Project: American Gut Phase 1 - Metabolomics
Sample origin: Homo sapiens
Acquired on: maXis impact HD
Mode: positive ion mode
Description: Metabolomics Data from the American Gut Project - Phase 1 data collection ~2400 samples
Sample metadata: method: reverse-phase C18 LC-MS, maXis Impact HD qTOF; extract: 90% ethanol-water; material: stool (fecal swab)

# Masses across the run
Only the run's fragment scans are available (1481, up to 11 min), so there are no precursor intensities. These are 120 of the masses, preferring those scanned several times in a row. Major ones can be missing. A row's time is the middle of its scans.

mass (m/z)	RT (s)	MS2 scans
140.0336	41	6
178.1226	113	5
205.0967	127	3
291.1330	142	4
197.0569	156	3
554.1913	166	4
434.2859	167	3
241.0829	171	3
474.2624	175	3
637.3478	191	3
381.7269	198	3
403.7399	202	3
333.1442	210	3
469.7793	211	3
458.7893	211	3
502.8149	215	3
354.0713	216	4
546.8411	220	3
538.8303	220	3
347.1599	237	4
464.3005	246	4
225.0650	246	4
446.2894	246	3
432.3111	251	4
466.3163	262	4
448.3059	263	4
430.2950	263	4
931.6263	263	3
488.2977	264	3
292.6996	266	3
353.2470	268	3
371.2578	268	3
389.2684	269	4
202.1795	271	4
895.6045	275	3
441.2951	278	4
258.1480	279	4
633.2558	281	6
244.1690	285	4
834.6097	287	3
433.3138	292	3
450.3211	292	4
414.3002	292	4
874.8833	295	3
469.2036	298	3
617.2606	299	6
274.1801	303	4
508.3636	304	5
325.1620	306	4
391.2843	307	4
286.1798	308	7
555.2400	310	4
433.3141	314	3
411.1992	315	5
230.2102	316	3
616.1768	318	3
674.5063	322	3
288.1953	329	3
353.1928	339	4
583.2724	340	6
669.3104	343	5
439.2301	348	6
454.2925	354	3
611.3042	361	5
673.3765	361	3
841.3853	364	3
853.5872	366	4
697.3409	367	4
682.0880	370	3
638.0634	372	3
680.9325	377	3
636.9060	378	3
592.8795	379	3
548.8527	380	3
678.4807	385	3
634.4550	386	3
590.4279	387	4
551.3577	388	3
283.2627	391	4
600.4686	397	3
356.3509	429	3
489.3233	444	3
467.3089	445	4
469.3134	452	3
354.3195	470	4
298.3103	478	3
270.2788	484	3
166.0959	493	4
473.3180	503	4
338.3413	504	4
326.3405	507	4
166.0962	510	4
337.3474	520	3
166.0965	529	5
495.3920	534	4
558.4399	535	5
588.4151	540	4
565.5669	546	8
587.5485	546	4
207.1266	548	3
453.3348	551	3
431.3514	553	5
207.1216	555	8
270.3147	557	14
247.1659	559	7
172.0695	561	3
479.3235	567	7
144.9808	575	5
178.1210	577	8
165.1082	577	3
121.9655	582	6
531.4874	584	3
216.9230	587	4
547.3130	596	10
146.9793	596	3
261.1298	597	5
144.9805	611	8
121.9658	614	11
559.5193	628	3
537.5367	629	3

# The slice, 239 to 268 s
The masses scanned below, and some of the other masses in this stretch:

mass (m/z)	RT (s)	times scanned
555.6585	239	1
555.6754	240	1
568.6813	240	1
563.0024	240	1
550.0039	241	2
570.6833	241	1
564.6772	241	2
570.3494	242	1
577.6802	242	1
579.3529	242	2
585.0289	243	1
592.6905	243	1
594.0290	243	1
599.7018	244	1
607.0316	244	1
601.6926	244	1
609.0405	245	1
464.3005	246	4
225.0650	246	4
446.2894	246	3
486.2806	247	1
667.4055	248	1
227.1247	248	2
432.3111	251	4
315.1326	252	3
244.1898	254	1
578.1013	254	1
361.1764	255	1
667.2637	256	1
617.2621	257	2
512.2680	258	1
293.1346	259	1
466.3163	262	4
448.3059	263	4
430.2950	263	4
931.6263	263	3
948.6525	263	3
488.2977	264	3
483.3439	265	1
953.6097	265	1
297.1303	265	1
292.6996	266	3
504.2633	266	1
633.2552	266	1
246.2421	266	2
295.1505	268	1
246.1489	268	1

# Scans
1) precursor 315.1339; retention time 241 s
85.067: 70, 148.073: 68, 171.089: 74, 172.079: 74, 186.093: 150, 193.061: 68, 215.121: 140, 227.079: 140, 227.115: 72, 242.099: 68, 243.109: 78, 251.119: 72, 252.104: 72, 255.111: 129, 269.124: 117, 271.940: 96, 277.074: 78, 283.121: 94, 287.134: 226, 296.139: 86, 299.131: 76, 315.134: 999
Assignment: Tentative composition C17H19N2O4+.

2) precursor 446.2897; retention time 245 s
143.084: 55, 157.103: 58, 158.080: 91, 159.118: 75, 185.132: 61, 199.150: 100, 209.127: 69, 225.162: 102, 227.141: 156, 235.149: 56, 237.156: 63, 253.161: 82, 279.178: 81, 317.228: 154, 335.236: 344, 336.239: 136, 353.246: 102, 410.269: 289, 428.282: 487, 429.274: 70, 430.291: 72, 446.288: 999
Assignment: The ion is C26H40NO5+. This scan alone may not settle the call.

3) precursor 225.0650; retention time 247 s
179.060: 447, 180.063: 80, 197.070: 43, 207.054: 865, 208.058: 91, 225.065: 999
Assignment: Likely phenazine-1-carboxylic acid, O=C(O)c1cccc2nc3ccccc3nc12 (C13H8N2O2, [M+H]+). (p = 0.89). Likely class: Diazanaphthalenes.
Assigned peaks:
  179.060 C12H7N2+ loss of CH2O2
  197.070 C12H9N2O+ loss of CO
  207.054 C13H7N2O+ loss of H2O
  225.065 C13H9N2O2+ (precursor)
Structure candidates for C13H8N2O2 [M+H]+, most likely first:
  phenazine-1-carboxylic acid, O=C(O)c1cccc2nc3ccccc3nc12, p=89%
  none of these, p=11%

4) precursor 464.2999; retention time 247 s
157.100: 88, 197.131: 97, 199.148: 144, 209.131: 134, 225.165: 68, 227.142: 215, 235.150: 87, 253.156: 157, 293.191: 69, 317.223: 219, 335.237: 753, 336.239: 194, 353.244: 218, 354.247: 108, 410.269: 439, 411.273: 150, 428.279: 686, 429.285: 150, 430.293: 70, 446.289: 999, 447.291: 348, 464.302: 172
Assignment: Ion C26H42NO6+, likely [M+H]+ of C26H41NO6; structure open. (p = 0.95). Likely class: Steroids and steroid derivatives.
Assigned peaks:
  157.100 C12H13+
  197.131 C15H17+
  199.148 C15H19+
  227.142 C16H19O+
  335.237 C24H31O+
  410.269 C26H36NO3+ loss of 3 H2O
  428.279 C26H38NO4+ loss of 2 H2O
  446.289 C26H40NO5+ loss of H2O
  464.302 C26H42NO6+ (precursor)
Structure candidates for C26H41NO6 [M+H]+, most likely first:
  7-oxo-glycodeoxycholate, CC(CCC(=O)NCC(=O)O)C1CCC2C3C(=O)CC4CC(O)CCC4(C)C3CC(O)C12C, p=44%
  none of these, p=56%

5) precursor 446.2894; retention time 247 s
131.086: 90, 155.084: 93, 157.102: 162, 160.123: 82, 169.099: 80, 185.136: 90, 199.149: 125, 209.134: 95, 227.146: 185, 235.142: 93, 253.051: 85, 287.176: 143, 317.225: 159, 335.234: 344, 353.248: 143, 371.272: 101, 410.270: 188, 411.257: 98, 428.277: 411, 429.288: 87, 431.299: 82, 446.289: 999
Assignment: The ion is C26H40NO5+. (p = 0.91).
Assigned peaks:
  131.086 C10H11+
  155.084 C12H11+
  157.102 C12H13+
  317.225 C24H29+
  335.234 C24H31O+
  353.248 C24H33O2+ loss of C2H7NO3
  410.270 C26H36NO3+ loss of 2 H2O
  428.277 C26H38NO4+ loss of H2O
  429.288 C26H39NO4+•
  446.289 C26H40NO5+ (precursor)
Structure candidates, most likely first:
  7-oxo-glycodeoxycholate, CC(CCC(=O)NCC(=O)O)C1CCC2C3C(=O)CC4CC(O)CCC4(C)C3CC(O)C12C as [M+H-H2O]+, p=20%
  CC(CCC(=O)NCC(=O)O)C1CCC2C3C(O)CC4=CC(=O)CCC4(C)C3CCC12C as [M+H]+, p=3%
  none of these, p=77%

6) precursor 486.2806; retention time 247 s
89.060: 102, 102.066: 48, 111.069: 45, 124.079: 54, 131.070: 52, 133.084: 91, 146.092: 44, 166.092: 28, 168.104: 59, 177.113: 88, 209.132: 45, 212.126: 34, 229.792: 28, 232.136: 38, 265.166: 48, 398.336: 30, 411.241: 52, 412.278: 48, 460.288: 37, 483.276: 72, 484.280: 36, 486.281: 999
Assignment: Appears at about the same time as scan 4, and the two masses fit one molecule, C26H41NO6, as [M+H]+ there and [M+Na]+ here. So this ion is probably C26H41NNaO6+.

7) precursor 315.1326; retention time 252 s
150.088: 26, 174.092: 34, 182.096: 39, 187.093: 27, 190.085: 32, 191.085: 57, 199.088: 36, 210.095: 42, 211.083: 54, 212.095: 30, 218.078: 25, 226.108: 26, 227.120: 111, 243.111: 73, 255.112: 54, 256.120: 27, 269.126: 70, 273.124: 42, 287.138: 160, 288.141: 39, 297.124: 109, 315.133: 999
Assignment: Tentative composition C17H19N2O4+. (p = 0.55).
Assigned peaks:
  182.096 C13H12N+
  190.085 C11H12NO2+
  191.085 C15H11+
  211.083 C10H13NO4+•
  212.095 C13H12N2O+•
  226.108 C11H16NO4+ loss of C6H3N
  243.111 C14H15N2O2+ loss of C3H4O2
  255.112 C15H15N2O2+ loss of C2H4O2
  256.120 C15H16N2O2+•
  287.138 C16H19N2O3+ loss of CO
  297.124 C17H17N2O3+ loss of H2O
  315.133 C17H19N2O4+ (precursor)

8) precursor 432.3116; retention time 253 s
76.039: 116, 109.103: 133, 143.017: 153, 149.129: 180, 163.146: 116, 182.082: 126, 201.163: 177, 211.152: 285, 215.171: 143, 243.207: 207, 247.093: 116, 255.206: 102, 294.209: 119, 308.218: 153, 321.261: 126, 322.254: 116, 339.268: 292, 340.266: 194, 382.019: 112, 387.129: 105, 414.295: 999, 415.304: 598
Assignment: The ion is C26H42NO4+. Much of the strong signal is not assigned to this ion.

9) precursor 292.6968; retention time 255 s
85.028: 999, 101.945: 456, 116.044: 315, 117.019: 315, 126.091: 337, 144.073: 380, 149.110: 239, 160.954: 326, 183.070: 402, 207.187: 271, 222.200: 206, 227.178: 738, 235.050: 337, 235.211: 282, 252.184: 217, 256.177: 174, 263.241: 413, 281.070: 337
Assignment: Small ions: 85.028 C4H5O2+.

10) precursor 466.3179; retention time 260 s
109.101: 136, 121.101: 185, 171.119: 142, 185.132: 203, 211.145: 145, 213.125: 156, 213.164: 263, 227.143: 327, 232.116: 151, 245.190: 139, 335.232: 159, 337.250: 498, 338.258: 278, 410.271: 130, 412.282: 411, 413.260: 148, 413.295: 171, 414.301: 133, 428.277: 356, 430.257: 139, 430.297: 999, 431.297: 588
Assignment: Tentative composition C26H44NO6+.

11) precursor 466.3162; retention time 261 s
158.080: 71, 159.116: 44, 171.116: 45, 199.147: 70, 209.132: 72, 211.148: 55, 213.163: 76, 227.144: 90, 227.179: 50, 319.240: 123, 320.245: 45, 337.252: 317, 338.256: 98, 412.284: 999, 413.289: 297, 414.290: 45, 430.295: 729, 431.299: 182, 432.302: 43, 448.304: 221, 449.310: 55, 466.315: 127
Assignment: [M+H]+, C26H43NO6, CC(CCC(=O)NCC(=O)O)C1CCC2C3C(O)CC4CC(O)CCC4(C)C3CC(O)C12C, glycocholic acid [level 2].
Assigned peaks:
  159.116 C12H15+
  171.116 C13H15+
  199.147 C15H19+
  209.132 C16H17+
  211.148 C16H19+
  213.163 C16H21+
  227.179 C17H23+
  319.240 C24H31+
  337.252 C24H33O+
  412.284 C26H38NO3+ loss of 3 H2O
  430.295 C26H40NO4+ loss of 2 H2O
  448.304 C26H42NO5+ loss of H2O
  466.315 C26H44NO6+ (precursor)

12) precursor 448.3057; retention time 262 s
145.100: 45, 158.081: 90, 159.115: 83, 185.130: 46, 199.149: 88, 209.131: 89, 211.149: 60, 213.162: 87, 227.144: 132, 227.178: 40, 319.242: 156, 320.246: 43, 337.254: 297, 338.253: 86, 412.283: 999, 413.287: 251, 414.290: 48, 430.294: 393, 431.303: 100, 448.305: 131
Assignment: Comes out with scan 11, and the two masses fit one molecule, C26H43NO6, as [M+H]+ there and [M+H-H2O]+ here. Tentatively glycocholic acid, CC(CCC(=O)NCC(=O)O)C1CCC2C3C(O)CC4CC(O)CCC4(C)C3CC(O)C12C (C26H43NO6, [M+H-H2O]+). (p = 0.63).
Assigned peaks:
  145.100 C11H13+
  158.081 C7H12NO3+
  209.131 C16H17+
  213.162 C16H21+
  227.178 C17H23+
  319.242 C24H31+
  412.283 C26H38NO3+ loss of 2 H2O
  430.294 C26H40NO4+ loss of H2O
  448.305 C26H42NO5+ (precursor)
Structure candidates, most likely first:
  glycocholic acid, CC(CCC(=O)NCC(=O)O)C1CCC2C3C(O)CC4CC(O)CCC4(C)C3CC(O)C12C as [M+H-H2O]+, p=63%
  7-oxo-glycolithocholate, CC(CCC(=O)NCC(=O)O)C1CCC2C3C(=O)CC4CC(O)CCC4(C)C3CCC12C as [M+H]+, p=7%
  none of these, p=30%

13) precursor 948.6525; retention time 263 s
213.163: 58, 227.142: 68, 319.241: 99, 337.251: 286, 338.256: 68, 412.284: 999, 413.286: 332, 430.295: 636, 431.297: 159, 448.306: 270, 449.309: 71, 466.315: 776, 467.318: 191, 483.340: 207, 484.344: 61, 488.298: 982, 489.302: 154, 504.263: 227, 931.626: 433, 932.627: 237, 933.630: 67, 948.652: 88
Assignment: Elutes with scan 11, and the two masses fit one molecule, C26H43NO6, as [M+H]+ there and [2M+NH4]+ here. Tentatively glycocholic acid, CC(CCC(=O)NCC(=O)O)C1CCC2C3C(O)CC4CC(O)CCC4(C)C3CC(O)C12C or a related isomer (C26H43NO6, [2M+NH4]+). Another ion of the same compound would help confirm this. (p = 0.51).
Assigned peaks:
  213.163 C16H21+
  227.142 C16H19O+
  319.241 C24H31+
  337.251 C24H33O+
  412.284 C26H38NO3+
  430.295 C26H40NO4+
  448.306 C26H42NO5+
  466.315 C26H44NO6+
  483.340 C26H47N2O6+
  504.263 C33H34N3O2+
  931.626 C52H87N2O12+ loss of NH3
  932.627 C52H88N2O12+•
  948.652 C52H90N3O12+ (precursor)

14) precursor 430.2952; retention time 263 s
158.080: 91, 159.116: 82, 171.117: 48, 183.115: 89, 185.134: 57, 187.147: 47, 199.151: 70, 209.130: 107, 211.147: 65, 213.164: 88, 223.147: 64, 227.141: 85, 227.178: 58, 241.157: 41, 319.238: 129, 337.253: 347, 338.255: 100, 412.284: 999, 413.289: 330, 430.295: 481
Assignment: Appears at about the same time as scan 11, and the two masses fit one molecule, C26H43NO6, as [M+H]+ there and [M+H-2H2O]+ here. Likely glycocholic acid, CC(CCC(=O)NCC(=O)O)C1CCC2C3C(O)CC4CC(O)CCC4(C)C3CC(O)C12C (C26H43NO6, [M+H-2H2O]+). (p = 0.75). Likely class: Steroids and steroid derivatives.
Assigned peaks:
  158.080 C7H12NO3+ (*C(C)CCC(=O)NCC(=O)O)
  159.116 C12H15+
  183.115 C14H15+
  187.147 C14H19+
  211.147 C16H19+
  213.164 C16H21+
  223.147 C17H19+
  227.178 C17H23+
  241.157 C17H21O+
  337.253 C24H33O+ loss of C2H7NO3
  412.284 C26H38NO3+ loss of H2O
  430.295 C26H40NO4+ (precursor)
Structure candidates for C26H43NO6 [M+H-2H2O]+, most likely first:
  glycocholic acid, CC(CCC(=O)NCC(=O)O)C1CCC2C3C(O)CC4CC(O)CCC4(C)C3CC(O)C12C, p=75%
  CC(CCC(=O)NCC(=O)O)C1CCC2C3(O)CCC4CC(O)CCC4(C)C3CC(O)C12C, p=3%
  none of these, p=22%

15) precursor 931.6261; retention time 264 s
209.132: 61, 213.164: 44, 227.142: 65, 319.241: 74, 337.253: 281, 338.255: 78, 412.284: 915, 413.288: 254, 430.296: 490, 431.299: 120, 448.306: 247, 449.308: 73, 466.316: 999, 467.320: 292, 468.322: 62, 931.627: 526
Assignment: Elutes with scan 11, and the two masses fit one molecule, C26H43NO6, as [M+H]+ there and [2M+H]+ here. The ion is then C52H87N2O12+.
Assigned peaks:
  209.132 C16H17+
  213.164 C16H21+
  227.142 C16H19O+
  319.241 C24H31+
  337.253 C24H33O+
  412.284 C26H38NO3+
  430.296 C26H40NO4+
  448.306 C26H42NO5+
  466.316 C26H44NO6+
  931.627 C52H87N2O12+ (precursor)

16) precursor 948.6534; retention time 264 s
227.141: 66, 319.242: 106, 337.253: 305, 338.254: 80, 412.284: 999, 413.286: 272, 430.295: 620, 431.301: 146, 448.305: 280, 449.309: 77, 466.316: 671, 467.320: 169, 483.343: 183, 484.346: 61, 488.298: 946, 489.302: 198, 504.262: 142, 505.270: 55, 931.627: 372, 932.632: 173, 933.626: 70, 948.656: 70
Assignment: Appears at about the same time as scan 11, and the two masses fit one molecule, C26H43NO6, as [M+H]+ there and [2M+NH4]+ here. Tentatively glycocholic acid, CC(CCC(=O)NCC(=O)O)C1CCC2C3C(O)CC4CC(O)CCC4(C)C3CC(O)C12C or a related isomer (C26H43NO6, [2M+NH4]+). Another ion of the same compound would help confirm this. (p = 0.50).
Assigned peaks:
  319.242 C24H31+
  337.253 C24H33O+
  412.284 C26H38NO3+
  430.295 C26H40NO4+
  448.305 C26H42NO5+
  466.316 C26H44NO6+
  488.298 C28H42NO6+
  504.262 C33H34N3O2+
  505.270 C30H37N2O5+
  931.627 C52H87N2O12+ loss of NH3
  948.656 C52H90N3O12+ (precursor)

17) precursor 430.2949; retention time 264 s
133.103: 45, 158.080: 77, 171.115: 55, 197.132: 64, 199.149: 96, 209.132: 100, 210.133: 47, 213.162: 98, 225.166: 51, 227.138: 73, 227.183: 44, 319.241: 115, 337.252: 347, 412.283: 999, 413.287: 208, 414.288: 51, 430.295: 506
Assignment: Appears at about the same time as scan 11, and the two masses fit one molecule, C26H43NO6, as [M+H]+ there and [M+H-2H2O]+ here. Likely glycocholic acid, CC(CCC(=O)NCC(=O)O)C1CCC2C3C(O)CC4CC(O)CCC4(C)C3CC(O)C12C (C26H43NO6, [M+H-2H2O]+). (p = 0.84).
Assigned peaks:
  158.080 C7H12NO3+ (*C(C)CCC(=O)NCC(=O)O)
  197.132 C15H17+
  209.132 C16H17+
  213.162 C16H21+
  319.241 C24H31+
  337.252 C24H33O+ loss of C2H7NO3
  412.283 C26H38NO3+ loss of H2O
  430.295 C26H40NO4+ (precursor)
Structure candidates for C26H43NO6 [M+H-2H2O]+, most likely first:
  glycocholic acid, CC(CCC(=O)NCC(=O)O)C1CCC2C3C(O)CC4CC(O)CCC4(C)C3CC(O)C12C, p=84%
  none of these, p=16%

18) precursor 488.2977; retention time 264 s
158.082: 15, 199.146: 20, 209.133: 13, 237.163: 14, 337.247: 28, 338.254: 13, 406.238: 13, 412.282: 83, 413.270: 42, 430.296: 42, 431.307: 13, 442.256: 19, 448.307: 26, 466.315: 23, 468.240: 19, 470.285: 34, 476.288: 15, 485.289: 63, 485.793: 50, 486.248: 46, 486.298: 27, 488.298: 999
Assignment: Appears at about the same time as scan 11, and the two masses fit one molecule, C26H43NO6, as [M+H]+ there and [M+Na]+ here. [M+Na]+ of C26H43NO6; probably glycocholic acid, CC(CCC(=O)NCC(=O)O)C1CCC2C3C(O)CC4CC(O)CCC4(C)C3CC(O)C12C or a near isomer.

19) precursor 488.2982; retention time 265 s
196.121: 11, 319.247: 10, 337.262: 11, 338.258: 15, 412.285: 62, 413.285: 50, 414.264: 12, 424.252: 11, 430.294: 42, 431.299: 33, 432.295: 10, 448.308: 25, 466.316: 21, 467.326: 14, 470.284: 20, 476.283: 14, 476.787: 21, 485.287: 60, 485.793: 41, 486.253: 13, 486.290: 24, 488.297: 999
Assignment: Elutes with scan 11, and the two masses fit one molecule, C26H43NO6, as [M+H]+ there and [M+Na]+ here. [M+Na]+ of C26H43NO6; probably glycocholic acid, CC(CCC(=O)NCC(=O)O)C1CCC2C3C(O)CC4CC(O)CCC4(C)C3CC(O)C12C or a near isomer.

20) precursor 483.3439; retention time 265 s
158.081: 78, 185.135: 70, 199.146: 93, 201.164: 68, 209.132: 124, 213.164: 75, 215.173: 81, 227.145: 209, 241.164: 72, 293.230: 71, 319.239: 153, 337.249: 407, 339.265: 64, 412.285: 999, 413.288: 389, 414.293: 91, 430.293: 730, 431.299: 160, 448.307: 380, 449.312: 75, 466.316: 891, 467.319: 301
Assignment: Appears at about the same time as scan 11, and the two masses fit one molecule, C26H43NO6, as [M+H]+ there and [M+NH4]+ here. glycocholic acid, CC(CCC(=O)NCC(=O)O)C1CCC2C3C(O)CC4CC(O)CCC4(C)C3CC(O)C12C or a close isomer (C26H43NO6, [M+NH4]+). (p = 0.93).
Assigned peaks:
  158.081 C7H12NO3+
  201.164 C15H21+
  209.132 C16H17+
  213.164 C16H21+
  293.230 C15H33O5+
  319.239 C19H31N2O2+
  337.249 C19H33N2O3+
  339.265 C19H35N2O3+
  412.285 C26H38NO3+
  430.293 C26H40NO4+ loss of 2 H2O + NH3
  448.307 C26H42NO5+ loss of H2O + NH3
  466.316 C26H44NO6+ loss of NH3
Structure candidates for C26H43NO6 [M+NH4]+, most likely first:
  glycocholic acid, CC(CCC(=O)NCC(=O)O)C1CCC2C3C(O)CC4CC(O)CCC4(C)C3CC(O)C12C, p=45%
  CC(CCC(=O)NCC(=O)O)C1CCC2C3(O)CCC4CC(O)CCC4(C)C3CC(O)C12C, p=7%
  CC(CCC(=O)NCC(=O)O)C1CCC2C3CC(O)C4CC(O)CCC4(C)C3CC(O)C12C, p=4%
  none of these, p=44%

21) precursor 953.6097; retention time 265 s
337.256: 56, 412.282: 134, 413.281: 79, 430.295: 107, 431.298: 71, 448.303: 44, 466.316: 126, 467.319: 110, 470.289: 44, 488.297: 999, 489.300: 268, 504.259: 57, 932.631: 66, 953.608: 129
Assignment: Comes out with scan 11, and the two masses fit one molecule, C26H43NO6, as [M+H]+ there and [2M+Na]+ here. The ion is then C52H86N2NaO12+.
Assigned peaks:
  337.256 C17H37O6+
  430.295 C26H40NO4+
  466.316 C26H44NO6+
  467.319 C23H47O9+
  504.259 C27H38NO8+
  953.608 C52H86N2NaO12+ (precursor)

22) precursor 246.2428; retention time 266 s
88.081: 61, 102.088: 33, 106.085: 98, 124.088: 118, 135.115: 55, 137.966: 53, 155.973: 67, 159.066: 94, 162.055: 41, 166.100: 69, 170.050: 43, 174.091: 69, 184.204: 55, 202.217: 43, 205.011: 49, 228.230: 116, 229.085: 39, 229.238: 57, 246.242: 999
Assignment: The ion is C14H32NO2+. This scan alone may not settle the call.

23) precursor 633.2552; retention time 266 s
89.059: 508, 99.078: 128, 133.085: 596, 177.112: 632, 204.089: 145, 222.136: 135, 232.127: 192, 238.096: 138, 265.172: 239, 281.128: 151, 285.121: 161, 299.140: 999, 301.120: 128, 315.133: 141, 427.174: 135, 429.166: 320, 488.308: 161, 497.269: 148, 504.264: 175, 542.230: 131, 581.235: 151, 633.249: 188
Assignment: Tentative composition C33H37N4O9+. This spectrum alone may not be enough to confirm it. (p = 0.60).
Assigned peaks:
  204.089 C11H12N2O2+•
  222.136 C12H18N2O2+•
  238.096 C14H12N3O+
  281.128 C17H17N2O2+
  285.121 C16H17N2O3+
  299.140 C20H17N3+•
  301.120 C21H17O2+
  315.133 C17H19N2O4+
  633.249 C33H37N4O9+ (precursor)

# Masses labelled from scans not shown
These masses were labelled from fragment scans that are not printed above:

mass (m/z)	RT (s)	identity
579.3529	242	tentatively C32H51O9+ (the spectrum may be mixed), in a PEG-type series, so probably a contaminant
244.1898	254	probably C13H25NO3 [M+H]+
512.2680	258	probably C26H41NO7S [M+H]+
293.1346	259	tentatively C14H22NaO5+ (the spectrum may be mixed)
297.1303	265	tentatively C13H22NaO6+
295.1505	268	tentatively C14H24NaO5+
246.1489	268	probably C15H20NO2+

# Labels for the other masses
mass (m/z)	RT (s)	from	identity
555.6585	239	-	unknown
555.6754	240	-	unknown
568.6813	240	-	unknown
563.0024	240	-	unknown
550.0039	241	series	probably an ethoxylated polymer, one of a series 44.026 Da apart in neutral mass
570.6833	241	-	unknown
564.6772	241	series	probably an ethoxylated polymer, one of a series 44.026 Da apart in neutral mass
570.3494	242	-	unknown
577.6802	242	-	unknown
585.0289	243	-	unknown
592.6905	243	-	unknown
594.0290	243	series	probably an ethoxylated polymer, one of a series 44.026 Da apart in neutral mass
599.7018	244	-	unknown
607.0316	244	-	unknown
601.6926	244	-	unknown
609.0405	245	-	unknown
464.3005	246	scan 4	probably C26H41NO6 [M+H]+
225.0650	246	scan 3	likely phenazine-1-carboxylic acid, C13H8N2O2 [M+H]+
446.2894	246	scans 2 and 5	probably C26H40NO5+
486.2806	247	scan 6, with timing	probably [M+Na]+ of the molecule that gives 464.3005 (C26H41NO6)
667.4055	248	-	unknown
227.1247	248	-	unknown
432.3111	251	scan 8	probably C26H42NO4+ (the spectrum may be mixed)
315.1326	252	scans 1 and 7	tentatively C17H19N2O4+
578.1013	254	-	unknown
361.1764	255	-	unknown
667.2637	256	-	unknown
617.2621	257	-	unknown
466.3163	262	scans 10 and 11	putatively glycocholic acid, C26H43NO6 [M+H]+
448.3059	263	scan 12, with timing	probably [M+H-H2O]+ of the molecule that gives 466.3163 (putatively glycocholic acid)
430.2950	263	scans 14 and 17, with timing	probably [M+H-2H2O]+ of the molecule that gives 466.3163 (putatively glycocholic acid)
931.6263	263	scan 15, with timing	probably [2M+H]+ of the molecule that gives 466.3163 (putatively glycocholic acid)
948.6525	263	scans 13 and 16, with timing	probably [2M+NH4]+ of the molecule that gives 466.3163 (putatively glycocholic acid)
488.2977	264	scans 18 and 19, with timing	probably [M+Na]+ of the molecule that gives 466.3163 (putatively glycocholic acid)
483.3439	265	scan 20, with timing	probably [M+NH4]+ of the molecule that gives 466.3163 (putatively glycocholic acid)
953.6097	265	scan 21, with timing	probably [2M+Na]+ of the molecule that gives 466.3163 (putatively glycocholic acid)
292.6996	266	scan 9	unknown
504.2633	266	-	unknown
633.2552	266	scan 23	tentatively C33H37N4O9+
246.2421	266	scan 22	probably C14H32NO2+

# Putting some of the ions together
- At 246 s, 2 masses probably come from one molecule, C26H41NO6: 464.3005 [M+H]+ and 486.2806 [M+Na]+.
- At 262 s, 8 masses probably come from one molecule, putatively glycocholic acid (C26H43NO6): 466.3163 [M+H]+, 488.2977 [M+Na]+, 483.3439 [M+NH4]+, 448.3059 [M+H-H2O]+, 430.2950 [M+H-2H2O]+, 931.6263 [2M+H]+, 953.6097 [2M+Na]+ and 948.6525 [2M+NH4]+.